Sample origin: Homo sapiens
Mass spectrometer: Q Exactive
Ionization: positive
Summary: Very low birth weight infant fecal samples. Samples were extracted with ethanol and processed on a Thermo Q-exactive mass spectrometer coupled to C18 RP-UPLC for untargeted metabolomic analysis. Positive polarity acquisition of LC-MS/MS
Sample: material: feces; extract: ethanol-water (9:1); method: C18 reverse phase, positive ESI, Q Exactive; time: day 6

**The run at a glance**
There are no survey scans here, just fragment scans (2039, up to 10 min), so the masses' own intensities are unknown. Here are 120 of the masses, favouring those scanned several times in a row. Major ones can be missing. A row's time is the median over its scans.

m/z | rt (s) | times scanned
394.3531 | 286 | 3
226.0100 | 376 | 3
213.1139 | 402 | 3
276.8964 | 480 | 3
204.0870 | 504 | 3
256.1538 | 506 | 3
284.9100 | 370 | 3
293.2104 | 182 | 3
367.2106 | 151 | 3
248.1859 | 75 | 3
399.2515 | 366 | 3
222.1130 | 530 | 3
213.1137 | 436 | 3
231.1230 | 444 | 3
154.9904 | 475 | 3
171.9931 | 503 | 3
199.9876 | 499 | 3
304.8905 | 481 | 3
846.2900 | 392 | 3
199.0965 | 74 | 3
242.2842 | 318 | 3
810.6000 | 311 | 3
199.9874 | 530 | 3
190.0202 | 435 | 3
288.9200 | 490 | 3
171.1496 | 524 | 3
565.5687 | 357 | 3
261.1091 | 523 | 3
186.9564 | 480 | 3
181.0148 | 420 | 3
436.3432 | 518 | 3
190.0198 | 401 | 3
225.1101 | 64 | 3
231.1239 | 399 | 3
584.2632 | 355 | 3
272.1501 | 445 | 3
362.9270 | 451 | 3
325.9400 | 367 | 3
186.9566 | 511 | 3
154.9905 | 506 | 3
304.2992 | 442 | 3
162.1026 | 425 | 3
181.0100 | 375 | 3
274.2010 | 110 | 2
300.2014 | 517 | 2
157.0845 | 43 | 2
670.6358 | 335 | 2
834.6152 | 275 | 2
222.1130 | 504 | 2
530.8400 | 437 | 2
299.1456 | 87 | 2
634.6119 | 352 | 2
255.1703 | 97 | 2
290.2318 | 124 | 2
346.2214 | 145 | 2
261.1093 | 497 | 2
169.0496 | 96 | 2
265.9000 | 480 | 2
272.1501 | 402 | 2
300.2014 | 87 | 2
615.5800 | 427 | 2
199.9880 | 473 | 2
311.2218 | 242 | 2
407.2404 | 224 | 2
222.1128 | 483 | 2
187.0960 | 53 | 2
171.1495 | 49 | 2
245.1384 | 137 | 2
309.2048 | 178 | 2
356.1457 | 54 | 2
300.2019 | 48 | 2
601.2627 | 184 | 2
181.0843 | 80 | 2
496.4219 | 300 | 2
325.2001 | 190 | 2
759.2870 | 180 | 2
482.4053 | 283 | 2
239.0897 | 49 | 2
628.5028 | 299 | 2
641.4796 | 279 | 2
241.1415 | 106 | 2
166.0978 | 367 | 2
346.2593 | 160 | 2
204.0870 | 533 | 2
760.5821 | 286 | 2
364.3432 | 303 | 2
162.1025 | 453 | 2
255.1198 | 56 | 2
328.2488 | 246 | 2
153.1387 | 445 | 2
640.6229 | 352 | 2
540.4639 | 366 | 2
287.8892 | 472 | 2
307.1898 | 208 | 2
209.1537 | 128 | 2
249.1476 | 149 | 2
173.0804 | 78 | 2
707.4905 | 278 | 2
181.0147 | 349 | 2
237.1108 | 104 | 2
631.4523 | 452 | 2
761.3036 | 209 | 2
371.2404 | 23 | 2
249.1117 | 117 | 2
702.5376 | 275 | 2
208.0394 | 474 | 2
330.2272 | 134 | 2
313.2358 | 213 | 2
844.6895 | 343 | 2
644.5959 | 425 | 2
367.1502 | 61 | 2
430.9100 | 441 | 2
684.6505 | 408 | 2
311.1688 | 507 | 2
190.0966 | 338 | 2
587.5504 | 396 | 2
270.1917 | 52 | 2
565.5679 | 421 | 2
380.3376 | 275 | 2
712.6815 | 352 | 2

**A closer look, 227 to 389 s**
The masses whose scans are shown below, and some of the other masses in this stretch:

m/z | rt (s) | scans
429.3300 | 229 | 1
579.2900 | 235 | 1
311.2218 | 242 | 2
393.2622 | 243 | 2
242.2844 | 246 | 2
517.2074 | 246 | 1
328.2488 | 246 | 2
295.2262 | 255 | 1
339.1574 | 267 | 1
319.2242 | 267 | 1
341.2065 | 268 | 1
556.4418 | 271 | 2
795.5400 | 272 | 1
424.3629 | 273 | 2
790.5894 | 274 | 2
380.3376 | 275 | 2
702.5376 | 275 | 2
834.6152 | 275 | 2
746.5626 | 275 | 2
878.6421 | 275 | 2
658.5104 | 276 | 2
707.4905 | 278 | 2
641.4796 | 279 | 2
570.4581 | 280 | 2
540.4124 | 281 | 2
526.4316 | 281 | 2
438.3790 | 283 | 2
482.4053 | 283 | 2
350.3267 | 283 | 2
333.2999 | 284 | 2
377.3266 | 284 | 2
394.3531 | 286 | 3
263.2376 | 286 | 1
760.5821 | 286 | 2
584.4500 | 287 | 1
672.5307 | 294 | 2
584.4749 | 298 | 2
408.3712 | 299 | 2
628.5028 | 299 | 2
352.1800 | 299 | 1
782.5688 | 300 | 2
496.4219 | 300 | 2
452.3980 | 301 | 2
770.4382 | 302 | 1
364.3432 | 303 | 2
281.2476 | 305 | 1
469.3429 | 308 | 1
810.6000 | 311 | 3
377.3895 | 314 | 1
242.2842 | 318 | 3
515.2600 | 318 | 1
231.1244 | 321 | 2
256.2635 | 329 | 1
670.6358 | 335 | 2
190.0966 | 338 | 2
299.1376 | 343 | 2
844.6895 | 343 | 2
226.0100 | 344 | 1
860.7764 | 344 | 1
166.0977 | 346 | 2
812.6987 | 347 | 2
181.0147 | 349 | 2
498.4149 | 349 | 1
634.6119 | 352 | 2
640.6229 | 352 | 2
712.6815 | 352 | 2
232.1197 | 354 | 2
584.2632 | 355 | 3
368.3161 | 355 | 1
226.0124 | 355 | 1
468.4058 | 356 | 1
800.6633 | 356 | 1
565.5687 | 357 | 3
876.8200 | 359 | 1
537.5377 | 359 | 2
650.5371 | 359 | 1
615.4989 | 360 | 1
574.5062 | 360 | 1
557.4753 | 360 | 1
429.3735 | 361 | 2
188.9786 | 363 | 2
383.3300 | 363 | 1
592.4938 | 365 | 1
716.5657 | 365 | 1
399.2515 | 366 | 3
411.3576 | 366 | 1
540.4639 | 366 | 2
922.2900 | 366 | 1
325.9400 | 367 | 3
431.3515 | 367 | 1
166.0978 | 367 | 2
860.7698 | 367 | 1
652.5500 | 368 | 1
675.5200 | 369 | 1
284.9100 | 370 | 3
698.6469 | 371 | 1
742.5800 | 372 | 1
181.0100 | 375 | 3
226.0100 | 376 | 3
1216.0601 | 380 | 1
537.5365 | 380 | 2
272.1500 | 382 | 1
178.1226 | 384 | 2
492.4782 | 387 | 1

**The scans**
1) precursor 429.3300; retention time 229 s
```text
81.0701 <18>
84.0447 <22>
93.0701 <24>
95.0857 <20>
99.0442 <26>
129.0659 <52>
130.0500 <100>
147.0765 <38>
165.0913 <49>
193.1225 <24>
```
Best ion formula, uncertain: C23H45N2O5+. This scan alone may not settle the call.
Peak assignments: 81.0701: C6H9+; 84.0447: C4H6NO+; 93.0701: C7H9+; 95.0857: C7H11+; 99.0442: C5H7O2+; 129.0659: C5H9N2O2+; 130.0500: C5H8NO3+; 147.0765: C5H11N2O3+; 165.0913: C10H13O2+; 193.1225: C12H17O2+

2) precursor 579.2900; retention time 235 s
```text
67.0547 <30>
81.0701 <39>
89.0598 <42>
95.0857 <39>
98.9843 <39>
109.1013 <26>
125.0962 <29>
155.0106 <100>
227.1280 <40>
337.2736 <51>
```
Best ion formula, uncertain: C27H48O11P+. Likely class: Glycerophospholipids.
Peak assignments: 67.0547: C5H7+; 81.0701: C6H9+; 89.0598: C4H9O2+; 95.0857: C7H11+; 98.9843: H4O4P+; 109.1013: C8H13+; 125.0962: C8H13O+; 155.0106: C3H8O5P+; 227.1280: C12H19O4+; 337.2736: C21H37O3+

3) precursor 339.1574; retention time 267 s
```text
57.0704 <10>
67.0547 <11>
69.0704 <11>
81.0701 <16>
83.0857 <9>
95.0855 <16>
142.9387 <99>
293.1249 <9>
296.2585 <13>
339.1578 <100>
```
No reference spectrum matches. No confident formula. By mass alone: 95.0855 C7H11+, 83.0857 C6H11+, 81.0701 C6H9+, 69.0704 C5H9+, 67.0547 C5H7+, 57.0704 C4H9+.

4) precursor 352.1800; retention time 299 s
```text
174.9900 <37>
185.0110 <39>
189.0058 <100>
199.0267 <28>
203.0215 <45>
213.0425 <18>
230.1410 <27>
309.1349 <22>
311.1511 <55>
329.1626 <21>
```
Likely metal adduct ion.

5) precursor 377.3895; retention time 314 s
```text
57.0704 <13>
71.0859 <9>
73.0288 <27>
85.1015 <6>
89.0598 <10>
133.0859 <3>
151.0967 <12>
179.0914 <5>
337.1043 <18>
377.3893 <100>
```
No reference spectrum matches. No confident formula. By mass alone: 89.0598 C4H9O2+, 85.1015 C6H13+, 73.0288 C3H5O2+, 71.0859 C5H11+, 57.0704 C4H9+.

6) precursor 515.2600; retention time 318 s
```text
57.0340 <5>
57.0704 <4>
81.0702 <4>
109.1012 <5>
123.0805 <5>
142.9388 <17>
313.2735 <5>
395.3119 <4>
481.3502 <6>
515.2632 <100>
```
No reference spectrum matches. No confident formula. By mass alone: 109.1012 C8H13+, 81.0702 C6H9+, 57.0704 C4H9+, 57.0340 C3H5O+.

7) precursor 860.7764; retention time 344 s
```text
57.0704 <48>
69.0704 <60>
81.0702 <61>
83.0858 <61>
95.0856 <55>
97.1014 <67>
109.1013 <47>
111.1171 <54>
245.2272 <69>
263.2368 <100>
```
Best ion formula, uncertain: C54H102NO6+.
Peak assignments: 57.0704: C4H9+; 69.0704: C5H9+; 81.0702: C6H9+; 83.0858: C6H11+; 95.0856: C7H11+; 97.1014: C7H13+; 109.1013: C8H13+; 111.1171: C8H15+; 245.2272: C18H29+; 263.2368: C18H31O+

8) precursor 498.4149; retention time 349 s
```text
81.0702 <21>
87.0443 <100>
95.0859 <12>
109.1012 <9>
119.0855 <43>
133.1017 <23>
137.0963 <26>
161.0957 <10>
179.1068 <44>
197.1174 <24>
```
Best ion formula, uncertain: C29H56NO5+.
Peak assignments: 81.0702: C6H9+; 87.0443: C4H7O2+; 95.0859: C7H11+; 109.1012: C8H13+; 119.0855: C9H11+; 133.1017: C10H13+; 137.0963: C9H13O+; 161.0957: C11H13O+; 179.1068: C11H15O2+; 197.1174: C11H17O3+

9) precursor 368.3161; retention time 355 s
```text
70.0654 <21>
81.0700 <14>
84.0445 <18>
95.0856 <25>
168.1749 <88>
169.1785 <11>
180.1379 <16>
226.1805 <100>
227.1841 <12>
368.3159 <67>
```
Best ion formula, uncertain: C22H42NO3+.
Peak assignments: 70.0654: C4H8N+; 81.0700: C6H9+; 84.0445: C4H6NO+; 95.0856: C7H11+; 168.1749: C11H22N+; 180.1379: C11H18NO+; 226.1805: C13H24NO2+; 368.3159: C22H42NO3+ (precursor)

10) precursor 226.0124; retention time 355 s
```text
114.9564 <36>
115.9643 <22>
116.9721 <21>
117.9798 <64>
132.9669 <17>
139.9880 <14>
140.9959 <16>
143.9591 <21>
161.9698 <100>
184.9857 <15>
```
Likely inorganic or metal-containing ion.

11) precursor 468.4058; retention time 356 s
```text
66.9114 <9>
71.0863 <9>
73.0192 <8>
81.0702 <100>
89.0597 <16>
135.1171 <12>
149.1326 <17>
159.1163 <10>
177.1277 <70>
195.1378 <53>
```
Likely formula C28H50O4 ([M+NH4]+, ion C28H54NO4+).
Peak assignments: 71.0863: C5H11+; 81.0702: C6H9+; 135.1171: C10H15+; 149.1326: C11H17+; 159.1163: C12H15+; 177.1277: C12H17O+; 195.1378: C12H19O2+

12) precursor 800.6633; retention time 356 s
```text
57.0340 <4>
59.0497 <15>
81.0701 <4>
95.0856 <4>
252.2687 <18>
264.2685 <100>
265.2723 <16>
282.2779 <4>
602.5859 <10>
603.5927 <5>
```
Best ion formula, uncertain: C46H90NO9+.
Peak assignments: 57.0340: C3H5O+; 59.0497: C3H7O+; 81.0701: C6H9+; 95.0856: C7H11+; 252.2687: C17H34N+; 264.2685: C18H34N+; 282.2779: C18H36NO+; 602.5859: C40H76NO2+

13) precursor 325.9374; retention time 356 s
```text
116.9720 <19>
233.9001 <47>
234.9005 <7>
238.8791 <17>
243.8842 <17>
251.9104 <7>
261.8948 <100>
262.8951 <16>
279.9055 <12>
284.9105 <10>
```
Likely inorganic or metal-containing ion.

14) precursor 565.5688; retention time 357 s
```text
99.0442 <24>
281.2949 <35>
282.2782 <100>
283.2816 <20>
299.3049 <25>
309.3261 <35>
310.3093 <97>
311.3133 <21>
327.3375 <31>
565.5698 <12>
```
[M+H]+ of C36H72N2O2; probably N-[2-(hexadecanoylamino)ethyl]octadecanamide, CCCCCCCCCCCCCCCCCC(=O)NCCNC(=O)CCCCCCCCCCCCCCC or a near isomer. Likely class: Fatty Acyls.
Peak assignments: 99.0442: C5H7O2+; 281.2949: C18H37N2+; 282.2782: C18H36NO+; 299.3049: C18H39N2O+; 309.3261: C20H41N2+; 310.3093: C20H40NO+; 327.3375: C20H43N2O+; 565.5698: C36H73N2O2+ (precursor)

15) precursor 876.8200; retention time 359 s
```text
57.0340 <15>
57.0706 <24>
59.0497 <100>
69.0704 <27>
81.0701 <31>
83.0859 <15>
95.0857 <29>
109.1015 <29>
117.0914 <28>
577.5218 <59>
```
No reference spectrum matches. No confident formula. By mass alone: 117.0914 C6H13O2+, 109.1015 C8H13+, 95.0857 C7H11+, 83.0859 C6H11+, 81.0701 C6H9+, 69.0704 C5H9+, 59.0497 C3H7O+, 57.0706 C4H9+, 57.0340 C3H5O+.

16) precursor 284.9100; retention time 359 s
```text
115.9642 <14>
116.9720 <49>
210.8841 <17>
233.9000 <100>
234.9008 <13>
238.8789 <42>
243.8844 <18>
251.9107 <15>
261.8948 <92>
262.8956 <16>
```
Likely inorganic or metal-containing ion.

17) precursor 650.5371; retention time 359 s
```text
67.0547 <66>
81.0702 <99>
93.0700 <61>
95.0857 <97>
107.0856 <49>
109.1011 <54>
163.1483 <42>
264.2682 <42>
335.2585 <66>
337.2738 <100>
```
Ion formula C39H72NO6+; adduct and structure open. Likely class: Glycerolipids.
Peak assignments: 67.0547: C5H7+; 81.0702: C6H9+; 93.0700: C7H9+; 95.0857: C7H11+; 107.0856: C8H11+; 109.1011: C8H13+; 163.1483: C12H19+; 264.2682: C18H34N+; 335.2585: C21H35O3+; 337.2738: C21H37O3+

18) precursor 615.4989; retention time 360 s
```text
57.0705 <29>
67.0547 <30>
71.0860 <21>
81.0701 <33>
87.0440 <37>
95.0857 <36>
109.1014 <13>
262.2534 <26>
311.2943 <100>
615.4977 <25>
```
Best ion formula, uncertain: C39H67O5+.
Peak assignments: 57.0705: C4H9+; 67.0547: C5H7+; 71.0860: C5H11+; 81.0701: C6H9+; 87.0440: C4H7O2+; 95.0857: C7H11+; 109.1014: C8H13+; 311.2943: C20H39O2+; 615.4977: C39H67O5+ (precursor)

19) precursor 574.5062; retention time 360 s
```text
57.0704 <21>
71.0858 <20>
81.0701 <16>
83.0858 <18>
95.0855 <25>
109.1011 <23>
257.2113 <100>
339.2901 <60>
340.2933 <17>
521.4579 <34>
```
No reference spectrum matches. Tentative formulas, best first: C33H68NO6+, score 0.33. By mass alone: 109.1011 C8H13+, 95.0855 C7H11+, 83.0858 C6H11+, 81.0701 C6H9+, 71.0858 C5H11+, 57.0704 C4H9+.

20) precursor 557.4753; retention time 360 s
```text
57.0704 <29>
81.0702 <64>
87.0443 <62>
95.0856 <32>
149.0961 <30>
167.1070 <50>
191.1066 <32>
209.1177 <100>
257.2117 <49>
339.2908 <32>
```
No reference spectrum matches. Tentative formulas, best first: C33H65O6+, score 0.53. The first would be C33H64O6 as [M+H]+. Under C33H65O6+: peaks explained: 339.2908 C21H39O3+, 257.2117 C15H29O3+, 209.1177 C12H17O3+, 191.1066 C12H15O2+, 167.1070 C10H15O2+, 149.0961 C10H13O+, 95.0856 C7H11+, 87.0443 C4H7O2+, 81.0702 C6H9+, 57.0704 C4H9+.

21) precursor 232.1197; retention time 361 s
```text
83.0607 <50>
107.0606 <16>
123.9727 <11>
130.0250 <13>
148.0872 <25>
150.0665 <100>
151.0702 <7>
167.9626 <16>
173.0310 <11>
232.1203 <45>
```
Likely formula C11H13N5O ([M+H]+, ion C11H14N5O+).
Peak assignments: 83.0607: C4H7N2+; 107.0606: C6H7N2+; 148.0872: C8H10N3+ (C3H4N2O lost); 150.0665: C7H8N3O+ (C4H6N2 lost); 232.1203: C11H14N5O+ (precursor)

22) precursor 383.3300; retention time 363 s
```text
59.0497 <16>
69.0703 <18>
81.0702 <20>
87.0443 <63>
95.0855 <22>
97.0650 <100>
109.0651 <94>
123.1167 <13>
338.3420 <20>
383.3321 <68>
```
Tentatively CC(C)=CCCC(C)C1CCC2C3CC=C4CC(=O)CCC4(C)C3CCC12C (C27H42O, [M+H]+). Likely class: Steroids and steroid derivatives.
Peak assignments: 59.0497: C3H7O+; 69.0703: C5H9+; 81.0702: C6H9+; 95.0855: C7H11+; 97.0650: C6H9O+; 109.0651: C7H9O+; 123.1167: C9H15+; 383.3321: C27H43O+ (precursor)
Ranked candidates for C27H42O [M+H]+: CC(C)=CCCC(C)C1CCC2C3CC=C4CC(=O)CCC4(C)C3CCC12C, p=0.60; none of these, p=0.40

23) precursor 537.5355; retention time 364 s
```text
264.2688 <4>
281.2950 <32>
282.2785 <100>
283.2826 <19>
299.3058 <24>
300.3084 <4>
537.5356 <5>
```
Tentatively N-[2-(hexadecanoylamino)ethyl]hexadecanamide, CCCCCCCCCCCCCCCC(=O)NCCNC(=O)CCCCCCCCCCCCCCC or a related isomer (C34H68N2O2, [M+H]+).
Peak assignments: 281.2950: C18H37N2+; 282.2785: C18H36NO+; 299.3058: C18H39N2O+; 537.5356: C34H69N2O2+ (precursor)

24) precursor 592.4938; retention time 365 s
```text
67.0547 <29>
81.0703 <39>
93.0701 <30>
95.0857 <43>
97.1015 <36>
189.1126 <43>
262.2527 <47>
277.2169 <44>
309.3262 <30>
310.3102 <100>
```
Best ion formula, uncertain: C36H66NO5+.
Peak assignments: 67.0547: C5H7+; 81.0703: C6H9+; 93.0701: C7H9+; 95.0857: C7H11+; 97.1015: C7H13+; 189.1126: C9H17O4+; 262.2527: C18H32N+; 277.2169: C18H29O2+; 310.3102: C20H40NO+

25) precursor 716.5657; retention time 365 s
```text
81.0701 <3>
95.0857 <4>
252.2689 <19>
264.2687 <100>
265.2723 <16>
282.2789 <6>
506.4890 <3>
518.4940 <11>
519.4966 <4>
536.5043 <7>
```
Likely the lipid HexCer 34:1;O3 (C40H77NO9, [M+H]+).
Peak assignments: 95.0857: C7H11+; 252.2689: C17H34N+; 264.2687: C18H34N+; 282.2789: C18H36NO+; 518.4940: C34H64NO2+; 536.5043: C34H66NO3+

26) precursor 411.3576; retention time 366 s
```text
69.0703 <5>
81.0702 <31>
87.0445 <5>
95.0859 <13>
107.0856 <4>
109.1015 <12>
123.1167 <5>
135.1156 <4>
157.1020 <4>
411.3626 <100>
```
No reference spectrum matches. No confident formula. By mass alone: 157.1020 C12H13+, 123.1167 C9H15+, 109.1015 C8H13+, 107.0856 C8H11+, 95.0859 C7H11+, 87.0445 C4H7O2+, 81.0702 C6H9+, 69.0703 C5H9+.

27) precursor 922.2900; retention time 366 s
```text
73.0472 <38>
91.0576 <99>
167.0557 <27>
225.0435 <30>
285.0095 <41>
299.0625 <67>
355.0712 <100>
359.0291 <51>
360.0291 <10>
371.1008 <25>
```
Likely siloxane background ion.

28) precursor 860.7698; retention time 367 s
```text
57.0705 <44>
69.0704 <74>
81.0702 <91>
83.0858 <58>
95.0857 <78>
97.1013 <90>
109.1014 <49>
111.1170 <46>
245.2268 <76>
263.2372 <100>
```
Best ion formula, uncertain: C54H102NO6+.
Peak assignments: 57.0705: C4H9+; 69.0704: C5H9+; 81.0702: C6H9+; 83.0858: C6H11+; 95.0857: C7H11+; 97.1013: C7H13+; 109.1014: C8H13+; 111.1170: C8H15+; 245.2268: C18H29+; 263.2372: C18H31O+

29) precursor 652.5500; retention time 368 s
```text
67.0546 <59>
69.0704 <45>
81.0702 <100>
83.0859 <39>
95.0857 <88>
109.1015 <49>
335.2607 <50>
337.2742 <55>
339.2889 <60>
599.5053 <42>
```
Ion formula C39H74NO6+; adduct and structure open. Likely class: Glycerolipids.
Peak assignments: 67.0546: C5H7+; 69.0704: C5H9+; 81.0702: C6H9+; 83.0859: C6H11+; 95.0857: C7H11+; 109.1015: C8H13+; 335.2607: C24H33N+•; 337.2742: C21H37O3+; 339.2889: C21H39O3+; 599.5053: C39H67O4+ (2 H2O + NH3 lost)

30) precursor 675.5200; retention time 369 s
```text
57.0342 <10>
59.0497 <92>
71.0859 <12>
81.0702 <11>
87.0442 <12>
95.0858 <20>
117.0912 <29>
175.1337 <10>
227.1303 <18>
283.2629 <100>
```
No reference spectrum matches. Tentative formulas, best first: C41H71O7+, score 0.79. The first would be C41H70O7 as [M+H]+. Under C41H71O7+: peaks explained: 283.2629 C18H35O2+, 175.1337 C9H19O3+, 117.0912 C6H13O2+, 95.0858 C7H11+, 87.0442 C4H7O2+, 81.0702 C6H9+, 71.0859 C5H11+, 59.0497 C3H7O+, 57.0342 C3H5O+.

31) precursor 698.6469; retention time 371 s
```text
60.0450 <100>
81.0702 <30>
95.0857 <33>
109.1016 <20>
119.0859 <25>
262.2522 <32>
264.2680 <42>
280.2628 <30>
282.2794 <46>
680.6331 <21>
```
Formula only (level 4): ion C46H84NO3+; adduct uncertain.
Peak assignments: 60.0450: C2H6NO+; 81.0702: C6H9+; 95.0857: C7H11+; 109.1016: C8H13+; 119.0859: C9H11+; 262.2522: C18H32N+; 264.2680: C18H34N+; 280.2628: C18H34NO+; 282.2794: C18H36NO+; 680.6331: C46H82NO2+ (H2O lost)

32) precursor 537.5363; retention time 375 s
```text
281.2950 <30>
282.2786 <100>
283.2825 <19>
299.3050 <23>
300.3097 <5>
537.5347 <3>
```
Tentatively N-[2-(hexadecanoylamino)ethyl]hexadecanamide, CCCCCCCCCCCCCCCC(=O)NCCNC(=O)CCCCCCCCCCCCCCC or a related isomer (C34H68N2O2, [M+H]+). Likely class: Fatty Acyls.
Peak assignments: 281.2950: C18H37N2+; 282.2786: C18H36NO+; 299.3050: C18H39N2O+; 537.5347: C34H69N2O2+ (precursor)

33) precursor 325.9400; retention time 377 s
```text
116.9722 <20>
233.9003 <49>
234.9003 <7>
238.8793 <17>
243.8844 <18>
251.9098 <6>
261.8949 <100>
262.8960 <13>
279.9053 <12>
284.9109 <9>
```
Likely inorganic or metal-containing ion.

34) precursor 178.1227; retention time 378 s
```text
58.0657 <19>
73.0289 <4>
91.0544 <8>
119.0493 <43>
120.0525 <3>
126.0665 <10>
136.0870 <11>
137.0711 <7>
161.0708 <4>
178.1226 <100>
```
Best ion formula, uncertain: C11H16NO+.
Peak assignments: 58.0657: C3H8N+; 91.0544: C7H7+ (C4H9NO lost); 119.0493: C8H7O+ (C3H9N lost); 178.1226: C11H16NO+ (precursor)
Ranked candidates for C11H16NO [M]+: (2-formylphenyl)methyl-trimethylazanium, C[N+](C)(C)Cc1ccccc1C=O, p=0.08; (3-formylphenyl)methyl-trimethylazanium, C[N+](C)(C)Cc1cccc(C=O)c1, p=0.06; (4-formylphenyl)methyl-trimethylazanium, C[N+](C)(C)Cc1ccc(C=O)cc1, p=0.03; none of these, p=0.83

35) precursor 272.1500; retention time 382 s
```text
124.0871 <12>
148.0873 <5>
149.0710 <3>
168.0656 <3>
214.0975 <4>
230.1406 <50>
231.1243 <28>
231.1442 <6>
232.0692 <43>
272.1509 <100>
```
Best ion formula, uncertain: C14H18N5O+. Another ion of the same compound would help confirm this.
Peak assignments: 124.0871: C6H10N3+; 148.0873: C8H10N3+; 149.0710: C8H9N2O+; 214.0975: C12H12N3O+ (C2H6N2 lost); 230.1406: C12H16N5+ (C2H2O lost); 231.1243: C12H15N4O+ (C2H3N lost); 272.1509: C14H18N5O+ (precursor)

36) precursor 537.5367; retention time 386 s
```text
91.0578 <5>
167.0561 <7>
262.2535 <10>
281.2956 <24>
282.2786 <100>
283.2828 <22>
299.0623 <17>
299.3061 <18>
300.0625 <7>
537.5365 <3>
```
Tentatively N-[2-(hexadecanoylamino)ethyl]hexadecanamide, CCCCCCCCCCCCCCCC(=O)NCCNC(=O)CCCCCCCCCCCCCCC or a related isomer (C34H68N2O2, [M+H]+). Likely class: Fatty Acyls.
Peak assignments: 262.2535: C18H32N+; 281.2956: C18H37N2+; 282.2786: C18H36NO+; 299.3061: C18H39N2O+; 537.5365: C34H69N2O2+ (precursor)

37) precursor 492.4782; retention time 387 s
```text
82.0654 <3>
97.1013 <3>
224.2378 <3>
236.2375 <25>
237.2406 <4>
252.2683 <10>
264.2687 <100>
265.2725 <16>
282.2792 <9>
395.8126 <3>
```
Lipid: Cer 18:1;O2/14:0 (C32H63NO3, [M+H-H2O]+). Double-bond positions are not determined.
Peak assignments: 236.2375: C16H30N+; 252.2683: C17H34N+; 264.2687: C18H34N+; 282.2792: C18H36NO+

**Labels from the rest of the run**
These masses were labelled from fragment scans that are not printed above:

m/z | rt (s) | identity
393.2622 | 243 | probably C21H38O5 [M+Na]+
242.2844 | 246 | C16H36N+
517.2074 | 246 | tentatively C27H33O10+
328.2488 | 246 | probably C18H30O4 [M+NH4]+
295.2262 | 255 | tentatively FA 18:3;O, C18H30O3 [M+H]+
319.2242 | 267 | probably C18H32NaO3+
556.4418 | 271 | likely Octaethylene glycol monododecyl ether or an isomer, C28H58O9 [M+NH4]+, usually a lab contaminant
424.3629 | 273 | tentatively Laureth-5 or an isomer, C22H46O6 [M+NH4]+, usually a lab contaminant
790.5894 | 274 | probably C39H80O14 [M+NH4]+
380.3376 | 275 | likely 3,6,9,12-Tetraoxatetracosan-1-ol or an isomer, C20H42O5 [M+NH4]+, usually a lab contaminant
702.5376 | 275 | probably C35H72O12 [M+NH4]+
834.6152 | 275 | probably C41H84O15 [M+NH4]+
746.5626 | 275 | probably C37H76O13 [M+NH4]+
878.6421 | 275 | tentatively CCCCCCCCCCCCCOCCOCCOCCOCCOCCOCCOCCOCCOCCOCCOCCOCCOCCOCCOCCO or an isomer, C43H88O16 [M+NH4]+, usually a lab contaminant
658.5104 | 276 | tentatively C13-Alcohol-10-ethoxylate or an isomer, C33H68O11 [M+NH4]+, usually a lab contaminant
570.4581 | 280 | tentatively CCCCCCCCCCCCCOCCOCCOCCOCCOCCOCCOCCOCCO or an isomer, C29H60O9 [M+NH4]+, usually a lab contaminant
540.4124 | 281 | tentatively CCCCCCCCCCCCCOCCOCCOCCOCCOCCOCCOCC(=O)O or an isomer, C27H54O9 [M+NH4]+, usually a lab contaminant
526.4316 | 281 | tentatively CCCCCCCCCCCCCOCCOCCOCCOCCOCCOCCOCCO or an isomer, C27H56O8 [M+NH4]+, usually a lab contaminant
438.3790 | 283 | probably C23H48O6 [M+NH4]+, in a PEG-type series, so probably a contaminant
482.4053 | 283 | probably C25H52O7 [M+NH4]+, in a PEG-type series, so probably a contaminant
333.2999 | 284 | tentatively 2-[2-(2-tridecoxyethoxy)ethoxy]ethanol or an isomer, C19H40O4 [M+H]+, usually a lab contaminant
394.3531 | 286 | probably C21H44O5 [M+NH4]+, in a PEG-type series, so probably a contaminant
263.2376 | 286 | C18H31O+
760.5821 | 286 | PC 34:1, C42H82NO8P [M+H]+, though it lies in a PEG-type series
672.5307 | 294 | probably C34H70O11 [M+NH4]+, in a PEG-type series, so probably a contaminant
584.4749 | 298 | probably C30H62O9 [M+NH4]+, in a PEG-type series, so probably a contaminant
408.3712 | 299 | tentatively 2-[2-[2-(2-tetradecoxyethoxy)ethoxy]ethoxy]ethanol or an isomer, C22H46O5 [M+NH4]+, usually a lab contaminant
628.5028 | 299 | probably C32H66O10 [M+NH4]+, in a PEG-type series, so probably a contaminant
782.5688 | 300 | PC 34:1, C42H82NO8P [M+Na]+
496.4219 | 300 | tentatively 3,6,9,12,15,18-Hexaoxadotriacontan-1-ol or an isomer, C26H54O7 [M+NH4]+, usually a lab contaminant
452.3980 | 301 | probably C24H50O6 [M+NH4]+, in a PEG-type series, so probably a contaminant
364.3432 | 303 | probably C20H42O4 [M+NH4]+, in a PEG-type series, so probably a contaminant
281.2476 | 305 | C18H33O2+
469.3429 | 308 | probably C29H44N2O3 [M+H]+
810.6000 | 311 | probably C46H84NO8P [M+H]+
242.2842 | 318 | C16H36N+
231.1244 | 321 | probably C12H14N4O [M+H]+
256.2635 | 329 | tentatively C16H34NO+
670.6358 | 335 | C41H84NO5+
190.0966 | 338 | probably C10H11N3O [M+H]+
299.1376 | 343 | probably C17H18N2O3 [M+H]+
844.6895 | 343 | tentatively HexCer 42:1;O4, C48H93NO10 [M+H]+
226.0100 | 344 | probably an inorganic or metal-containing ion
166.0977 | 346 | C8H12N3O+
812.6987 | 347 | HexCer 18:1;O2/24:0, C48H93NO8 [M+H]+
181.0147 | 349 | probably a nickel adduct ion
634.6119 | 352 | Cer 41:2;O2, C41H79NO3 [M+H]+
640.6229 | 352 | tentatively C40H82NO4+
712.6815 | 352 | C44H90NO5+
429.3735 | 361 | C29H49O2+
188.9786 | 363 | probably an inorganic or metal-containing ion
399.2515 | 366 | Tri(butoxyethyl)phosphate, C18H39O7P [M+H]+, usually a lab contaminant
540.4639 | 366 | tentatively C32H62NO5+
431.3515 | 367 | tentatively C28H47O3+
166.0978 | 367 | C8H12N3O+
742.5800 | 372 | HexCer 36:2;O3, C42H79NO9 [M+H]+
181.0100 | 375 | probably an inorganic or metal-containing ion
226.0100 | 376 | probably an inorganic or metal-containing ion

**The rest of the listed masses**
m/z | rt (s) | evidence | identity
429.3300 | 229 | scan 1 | tentatively C23H45N2O5+
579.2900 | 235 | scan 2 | tentatively C27H48O11P+
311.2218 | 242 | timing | probably [M+H]+ of the molecule that gives 328.2488 (C18H30O4)
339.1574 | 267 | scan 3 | unlabelled
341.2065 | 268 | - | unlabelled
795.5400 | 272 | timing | probably [M+Na]+ of the molecule that gives 790.5894 (C39H80O14)
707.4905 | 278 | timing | probably [M+Na]+ of the molecule that gives 702.5376 (C35H72O12)
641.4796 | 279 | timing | probably [M+H]+ of the molecule that gives 658.5104 (tentatively C13-Alcohol-10-ethoxylate or an isomer), usually a lab contaminant
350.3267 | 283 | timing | probably [M+NH4]+ of the molecule that gives 333.2999 (tentatively 2-[2-(2-tridecoxyethoxy)ethoxy]ethanol or an isomer), usually a lab contaminant
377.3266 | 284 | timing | probably [M+H]+ of the molecule that gives 394.3531 (C21H44O5), in a PEG-type series, so probably a contaminant
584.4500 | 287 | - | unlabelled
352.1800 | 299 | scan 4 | probably a metal adduct ion
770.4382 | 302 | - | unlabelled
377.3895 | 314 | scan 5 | unlabelled
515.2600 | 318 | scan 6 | unlabelled
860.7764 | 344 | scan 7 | tentatively C54H102NO6+
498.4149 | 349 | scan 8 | tentatively C29H56NO5+
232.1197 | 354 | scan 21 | probably C11H13N5O [M+H]+
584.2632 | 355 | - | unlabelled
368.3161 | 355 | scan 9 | tentatively C22H42NO3+
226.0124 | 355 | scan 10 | probably an inorganic or metal-containing ion
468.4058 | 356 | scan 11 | probably C28H50O4 [M+NH4]+
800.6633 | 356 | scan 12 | tentatively C46H90NO9+
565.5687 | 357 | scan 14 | likely N-[2-(hexadecanoylamino)ethyl]octadecanamide or an isomer, C36H72N2O2 [M+H]+, usually a lab contaminant
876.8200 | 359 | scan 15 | unlabelled
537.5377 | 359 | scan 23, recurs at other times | tentatively N-[2-(hexadecanoylamino)ethyl]hexadecanamide or an isomer, C34H68N2O2 [M+H]+, usually a lab contaminant (perhaps background, or a peak's tail)
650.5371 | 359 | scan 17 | C39H72NO6+
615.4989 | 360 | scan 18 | tentatively C39H67O5+
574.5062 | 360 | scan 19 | unlabelled
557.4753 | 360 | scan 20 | unlabelled
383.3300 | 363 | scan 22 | tentatively CC(C)=CCCC(C)C1CCC2C3CC=C4CC(=O)CCC4(C)C3CCC12C, C27H42O [M+H]+
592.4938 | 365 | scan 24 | tentatively C36H66NO5+
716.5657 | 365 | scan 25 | likely HexCer 34:1;O3, C40H77NO9 [M+H]+
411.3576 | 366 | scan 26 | unlabelled
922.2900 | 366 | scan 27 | probably a siloxane background ion
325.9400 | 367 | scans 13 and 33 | probably an inorganic or metal-containing ion
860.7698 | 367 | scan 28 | tentatively C54H102NO6+
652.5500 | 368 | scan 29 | C39H74NO6+
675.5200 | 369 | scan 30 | unlabelled
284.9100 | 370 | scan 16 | probably an inorganic or metal-containing ion
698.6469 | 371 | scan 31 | C46H84NO3+
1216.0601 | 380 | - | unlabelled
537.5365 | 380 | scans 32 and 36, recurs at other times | tentatively N-[2-(hexadecanoylamino)ethyl]hexadecanamide or an isomer, C34H68N2O2 [M+H]+, usually a lab contaminant (perhaps background, or a peak's tail)
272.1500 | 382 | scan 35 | tentatively C14H18N5O+
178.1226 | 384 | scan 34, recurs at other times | tentatively C11H16NO+ (perhaps background, or a peak's tail)
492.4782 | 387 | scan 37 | Cer 18:1;O2/14:0, C32H63NO3 [M+H-H2O]+

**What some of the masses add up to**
- At 246 s, 2 masses probably come from one molecule, C18H30O4: 328.2488 [M+NH4]+ and 311.2218 [M+H]+.
- At 274 s, 2 masses probably come from one molecule, C39H80O14: 790.5894 [M+NH4]+ and 795.5400 [M+Na]+.
- At 275 s, 2 masses probably come from one molecule, C35H72O12: 702.5376 [M+NH4]+ and 707.4905 [M+Na]+.
- At 276 s, 2 masses probably come from one molecule, tentatively C13-Alcohol-10-ethoxylate or an isomer (C33H68O11), usually a lab contaminant: 658.5104 [M+NH4]+ and 641.4796 [M+H]+.
- At 284 s, 2 masses probably come from one molecule, tentatively 2-[2-(2-tridecoxyethoxy)ethoxy]ethanol or an isomer (C19H40O4), usually a lab contaminant: 333.2999 [M+H]+ and 350.3267 [M+NH4]+.
- At 286 s, 2 masses probably come from one molecule, C21H44O5, in a PEG-type series, so probably a contaminant: 394.3531 [M+NH4]+ and 377.3266 [M+H]+.